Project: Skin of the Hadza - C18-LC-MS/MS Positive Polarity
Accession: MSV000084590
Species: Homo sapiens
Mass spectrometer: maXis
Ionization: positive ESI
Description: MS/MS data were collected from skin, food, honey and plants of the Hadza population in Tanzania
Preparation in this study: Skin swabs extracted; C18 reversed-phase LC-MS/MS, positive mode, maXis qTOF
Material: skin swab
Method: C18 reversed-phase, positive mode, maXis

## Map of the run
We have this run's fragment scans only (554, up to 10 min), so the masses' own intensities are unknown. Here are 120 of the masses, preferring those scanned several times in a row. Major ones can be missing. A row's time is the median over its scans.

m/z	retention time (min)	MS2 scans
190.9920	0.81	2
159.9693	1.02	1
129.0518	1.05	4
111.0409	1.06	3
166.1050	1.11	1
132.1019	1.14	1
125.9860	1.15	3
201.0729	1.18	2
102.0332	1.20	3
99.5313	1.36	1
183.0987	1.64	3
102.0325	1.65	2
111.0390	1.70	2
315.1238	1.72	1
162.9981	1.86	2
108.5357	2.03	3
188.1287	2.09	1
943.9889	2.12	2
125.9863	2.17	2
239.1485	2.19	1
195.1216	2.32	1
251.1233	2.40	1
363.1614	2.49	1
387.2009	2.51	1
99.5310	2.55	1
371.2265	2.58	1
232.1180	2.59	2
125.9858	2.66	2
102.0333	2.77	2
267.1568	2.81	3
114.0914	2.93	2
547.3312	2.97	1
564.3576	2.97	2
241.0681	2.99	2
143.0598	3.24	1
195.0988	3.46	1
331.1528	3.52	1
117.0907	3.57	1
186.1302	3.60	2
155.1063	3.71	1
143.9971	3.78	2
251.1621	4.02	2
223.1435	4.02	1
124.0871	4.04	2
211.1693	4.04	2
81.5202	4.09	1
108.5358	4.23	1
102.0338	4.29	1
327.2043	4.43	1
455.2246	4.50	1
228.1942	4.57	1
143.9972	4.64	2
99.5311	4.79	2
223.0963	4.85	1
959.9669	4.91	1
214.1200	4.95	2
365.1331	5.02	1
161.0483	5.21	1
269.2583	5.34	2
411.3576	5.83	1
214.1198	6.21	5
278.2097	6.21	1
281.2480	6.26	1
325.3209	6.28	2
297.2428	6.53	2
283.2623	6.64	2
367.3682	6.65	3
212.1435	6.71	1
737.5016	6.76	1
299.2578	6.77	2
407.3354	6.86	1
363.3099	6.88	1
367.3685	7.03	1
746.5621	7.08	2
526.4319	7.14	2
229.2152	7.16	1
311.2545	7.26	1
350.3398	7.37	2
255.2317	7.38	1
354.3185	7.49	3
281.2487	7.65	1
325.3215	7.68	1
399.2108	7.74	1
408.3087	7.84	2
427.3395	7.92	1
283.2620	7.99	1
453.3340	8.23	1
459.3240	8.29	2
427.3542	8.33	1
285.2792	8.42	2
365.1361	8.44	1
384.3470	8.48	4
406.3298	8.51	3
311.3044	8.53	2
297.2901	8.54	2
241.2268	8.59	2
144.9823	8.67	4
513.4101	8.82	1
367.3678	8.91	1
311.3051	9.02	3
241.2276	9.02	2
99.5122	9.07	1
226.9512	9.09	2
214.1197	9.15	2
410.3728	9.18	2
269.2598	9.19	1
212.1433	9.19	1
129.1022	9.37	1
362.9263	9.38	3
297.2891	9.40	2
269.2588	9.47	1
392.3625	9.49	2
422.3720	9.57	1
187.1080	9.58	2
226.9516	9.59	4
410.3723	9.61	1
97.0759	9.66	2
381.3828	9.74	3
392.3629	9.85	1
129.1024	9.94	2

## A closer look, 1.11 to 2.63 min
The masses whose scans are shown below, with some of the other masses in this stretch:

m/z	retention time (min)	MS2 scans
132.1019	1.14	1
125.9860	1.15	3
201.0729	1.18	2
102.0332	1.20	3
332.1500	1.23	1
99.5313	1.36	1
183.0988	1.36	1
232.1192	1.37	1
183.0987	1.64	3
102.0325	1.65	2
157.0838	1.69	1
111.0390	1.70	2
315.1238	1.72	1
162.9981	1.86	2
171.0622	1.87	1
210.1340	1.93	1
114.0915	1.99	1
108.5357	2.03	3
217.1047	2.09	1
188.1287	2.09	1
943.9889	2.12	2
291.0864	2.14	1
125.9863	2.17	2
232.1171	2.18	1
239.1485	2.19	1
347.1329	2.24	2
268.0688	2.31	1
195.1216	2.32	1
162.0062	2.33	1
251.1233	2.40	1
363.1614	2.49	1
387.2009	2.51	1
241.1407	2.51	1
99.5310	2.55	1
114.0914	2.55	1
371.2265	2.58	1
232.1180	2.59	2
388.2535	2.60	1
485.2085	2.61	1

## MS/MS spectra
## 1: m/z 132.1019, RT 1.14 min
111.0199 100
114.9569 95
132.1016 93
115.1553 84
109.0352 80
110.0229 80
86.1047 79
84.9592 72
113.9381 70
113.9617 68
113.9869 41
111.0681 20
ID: Tentative composition C6H14NO2+. Much of the strong signal is not assigned to this ion.

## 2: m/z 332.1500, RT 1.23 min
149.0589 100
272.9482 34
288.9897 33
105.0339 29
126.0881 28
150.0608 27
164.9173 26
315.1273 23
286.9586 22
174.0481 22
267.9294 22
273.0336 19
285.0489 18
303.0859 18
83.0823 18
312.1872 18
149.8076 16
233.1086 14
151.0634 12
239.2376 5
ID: Tentative composition C18H22NO5+. Much of the strong signal is not assigned to this ion.

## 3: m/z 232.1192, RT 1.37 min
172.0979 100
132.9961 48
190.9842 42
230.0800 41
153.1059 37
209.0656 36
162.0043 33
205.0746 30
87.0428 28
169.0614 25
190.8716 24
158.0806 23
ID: Tentative composition C10H18NO5+. Much of the strong signal is not assigned to this ion.

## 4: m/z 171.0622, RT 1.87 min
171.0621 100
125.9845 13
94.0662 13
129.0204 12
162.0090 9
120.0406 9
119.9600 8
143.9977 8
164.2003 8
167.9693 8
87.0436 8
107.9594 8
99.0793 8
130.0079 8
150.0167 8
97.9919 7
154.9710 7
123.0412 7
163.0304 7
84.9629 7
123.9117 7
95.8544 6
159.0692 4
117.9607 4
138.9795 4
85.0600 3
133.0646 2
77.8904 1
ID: Small ions: 87.0436 C4H7O2+.

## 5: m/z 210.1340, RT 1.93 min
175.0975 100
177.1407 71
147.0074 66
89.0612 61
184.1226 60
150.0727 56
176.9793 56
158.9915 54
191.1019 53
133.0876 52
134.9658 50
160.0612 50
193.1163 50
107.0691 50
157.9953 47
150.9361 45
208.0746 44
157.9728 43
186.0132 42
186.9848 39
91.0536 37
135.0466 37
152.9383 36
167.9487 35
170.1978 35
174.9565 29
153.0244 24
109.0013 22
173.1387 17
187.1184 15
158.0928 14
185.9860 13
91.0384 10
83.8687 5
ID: Mass differences fit H2O + NH3 to 175.0975. Small ions: 91.0384 C3H7O3+, 89.0612 C4H9O2+. Commonly read as 89.0612 (polyethylene glycol unit), though other structures fit.

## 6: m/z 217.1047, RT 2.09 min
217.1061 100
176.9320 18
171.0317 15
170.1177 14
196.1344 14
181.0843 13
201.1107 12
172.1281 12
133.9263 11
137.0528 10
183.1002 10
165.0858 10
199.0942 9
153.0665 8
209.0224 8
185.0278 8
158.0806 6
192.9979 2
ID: Mass differences fit H2O to 199.0942, 2 H2O to 181.0843.

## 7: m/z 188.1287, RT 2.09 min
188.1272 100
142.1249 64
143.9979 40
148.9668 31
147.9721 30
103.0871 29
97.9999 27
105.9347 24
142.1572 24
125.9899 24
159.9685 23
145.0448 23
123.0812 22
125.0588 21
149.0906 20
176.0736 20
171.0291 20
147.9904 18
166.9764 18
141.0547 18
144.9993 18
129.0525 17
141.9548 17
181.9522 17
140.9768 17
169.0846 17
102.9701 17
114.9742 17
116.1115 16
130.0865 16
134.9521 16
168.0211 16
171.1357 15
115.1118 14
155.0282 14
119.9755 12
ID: Ion C9H18NO3+, likely [M+H]+ of C9H17NO3; structure open. Much of the strong signal is not assigned to this ion.

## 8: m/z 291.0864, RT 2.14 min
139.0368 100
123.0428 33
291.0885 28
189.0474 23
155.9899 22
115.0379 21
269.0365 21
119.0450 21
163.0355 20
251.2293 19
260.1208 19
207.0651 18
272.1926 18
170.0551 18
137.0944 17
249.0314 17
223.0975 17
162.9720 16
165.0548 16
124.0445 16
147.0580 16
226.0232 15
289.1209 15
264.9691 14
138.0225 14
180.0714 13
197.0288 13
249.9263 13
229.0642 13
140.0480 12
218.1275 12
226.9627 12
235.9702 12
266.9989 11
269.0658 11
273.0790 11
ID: Tentative composition C15H15O6+. Much of the strong signal is not assigned to this ion.

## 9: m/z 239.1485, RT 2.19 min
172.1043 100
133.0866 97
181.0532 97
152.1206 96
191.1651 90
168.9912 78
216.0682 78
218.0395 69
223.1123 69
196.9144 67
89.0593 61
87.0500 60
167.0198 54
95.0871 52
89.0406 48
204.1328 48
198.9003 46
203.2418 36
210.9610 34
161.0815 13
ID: Small ions: 95.0871 C7H11+, 89.0593 C4H9O2+. Commonly read as 89.0593 (polyethylene glycol unit), though other structures fit.

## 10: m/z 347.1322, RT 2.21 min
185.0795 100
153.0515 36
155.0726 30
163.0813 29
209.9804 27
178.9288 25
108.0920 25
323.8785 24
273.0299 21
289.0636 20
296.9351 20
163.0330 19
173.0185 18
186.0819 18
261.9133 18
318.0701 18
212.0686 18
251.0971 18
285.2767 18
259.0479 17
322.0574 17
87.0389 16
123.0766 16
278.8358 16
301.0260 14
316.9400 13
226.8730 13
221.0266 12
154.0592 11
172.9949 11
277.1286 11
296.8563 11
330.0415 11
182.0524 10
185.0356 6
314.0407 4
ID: Tentative composition C15H23O9+. This scan alone may not settle the call. Much of the strong signal is not assigned to this ion.

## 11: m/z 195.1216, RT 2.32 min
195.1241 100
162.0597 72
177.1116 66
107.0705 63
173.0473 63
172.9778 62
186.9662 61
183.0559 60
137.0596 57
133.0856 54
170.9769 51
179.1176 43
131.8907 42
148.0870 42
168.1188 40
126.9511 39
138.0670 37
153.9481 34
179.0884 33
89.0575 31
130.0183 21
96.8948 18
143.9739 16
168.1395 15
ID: Mass differences fit H2O to 177.1116. Small ions: 107.0705 C4H11O3+.

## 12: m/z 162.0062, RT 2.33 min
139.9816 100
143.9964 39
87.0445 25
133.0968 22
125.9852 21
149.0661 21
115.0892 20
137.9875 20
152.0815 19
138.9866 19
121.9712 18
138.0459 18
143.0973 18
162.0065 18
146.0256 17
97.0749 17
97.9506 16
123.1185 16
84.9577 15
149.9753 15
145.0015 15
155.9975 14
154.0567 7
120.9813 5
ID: Mass differences fit H2O to 143.9964, 2 H2O to 125.9852. Small ions: 87.0445 C4H7O2+.

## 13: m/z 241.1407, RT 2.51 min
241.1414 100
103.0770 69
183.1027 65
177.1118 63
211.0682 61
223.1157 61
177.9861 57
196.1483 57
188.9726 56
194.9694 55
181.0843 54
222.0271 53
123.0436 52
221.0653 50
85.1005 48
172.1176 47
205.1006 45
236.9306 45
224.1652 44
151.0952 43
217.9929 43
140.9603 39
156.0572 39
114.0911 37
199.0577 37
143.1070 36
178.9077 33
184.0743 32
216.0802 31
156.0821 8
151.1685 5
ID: Small ions: 103.0770 C5H11O2+, 85.1005 C6H13+.

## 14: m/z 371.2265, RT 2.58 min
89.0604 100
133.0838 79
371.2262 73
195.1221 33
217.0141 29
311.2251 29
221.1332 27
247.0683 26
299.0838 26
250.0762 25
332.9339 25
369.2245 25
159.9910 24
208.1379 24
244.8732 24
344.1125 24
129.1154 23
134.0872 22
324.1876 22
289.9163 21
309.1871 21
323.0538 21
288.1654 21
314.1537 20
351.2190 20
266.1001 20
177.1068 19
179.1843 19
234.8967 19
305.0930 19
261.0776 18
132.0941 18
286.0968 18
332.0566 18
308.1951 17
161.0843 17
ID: Composition C16H35O9+; not identified further. This scan alone may not settle the call. Much of the strong signal is not assigned to this ion.

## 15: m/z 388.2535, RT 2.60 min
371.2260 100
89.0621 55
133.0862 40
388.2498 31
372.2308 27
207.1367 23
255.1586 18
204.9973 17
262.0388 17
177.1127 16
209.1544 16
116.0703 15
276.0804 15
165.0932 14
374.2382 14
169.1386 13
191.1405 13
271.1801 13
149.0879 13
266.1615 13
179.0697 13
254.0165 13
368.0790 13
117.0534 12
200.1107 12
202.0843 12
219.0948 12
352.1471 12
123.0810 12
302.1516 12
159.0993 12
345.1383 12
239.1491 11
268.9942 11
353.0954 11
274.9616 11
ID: Composition C16H38NO9+; not identified further. This scan alone may not settle the call.

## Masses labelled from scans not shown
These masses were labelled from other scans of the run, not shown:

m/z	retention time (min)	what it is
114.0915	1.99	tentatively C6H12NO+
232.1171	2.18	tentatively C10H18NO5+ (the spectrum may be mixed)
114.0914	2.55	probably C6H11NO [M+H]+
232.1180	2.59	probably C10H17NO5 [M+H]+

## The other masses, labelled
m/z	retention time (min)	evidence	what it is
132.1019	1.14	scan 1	tentatively C6H14NO2+ (the spectrum may be mixed)
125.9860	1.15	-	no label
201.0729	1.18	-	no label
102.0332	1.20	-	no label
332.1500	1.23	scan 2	tentatively C18H22NO5+ (the spectrum may be mixed)
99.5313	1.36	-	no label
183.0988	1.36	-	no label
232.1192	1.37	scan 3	tentatively C10H18NO5+ (the spectrum may be mixed)
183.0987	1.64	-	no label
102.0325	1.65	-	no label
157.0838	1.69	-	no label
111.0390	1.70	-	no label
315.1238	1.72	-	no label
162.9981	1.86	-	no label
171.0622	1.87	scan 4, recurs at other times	no label (perhaps background, or a peak's tail)
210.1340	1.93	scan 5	no label
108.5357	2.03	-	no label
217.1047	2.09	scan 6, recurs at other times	no label (perhaps background, or a peak's tail)
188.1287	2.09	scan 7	probably C9H17NO3 [M+H]+ (the spectrum may be mixed)
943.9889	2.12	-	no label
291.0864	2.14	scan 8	tentatively C15H15O6+ (the spectrum may be mixed)
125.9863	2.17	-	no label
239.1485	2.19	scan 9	no label
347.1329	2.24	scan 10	tentatively C15H23O9+ (the spectrum may be mixed)
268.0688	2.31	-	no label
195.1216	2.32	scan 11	no label
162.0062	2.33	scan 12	no label
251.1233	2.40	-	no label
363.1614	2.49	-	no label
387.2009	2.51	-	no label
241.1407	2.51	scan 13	no label
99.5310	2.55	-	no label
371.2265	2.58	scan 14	probably C16H35O9+ (the spectrum may be mixed)
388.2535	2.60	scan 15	probably C16H38NO9+
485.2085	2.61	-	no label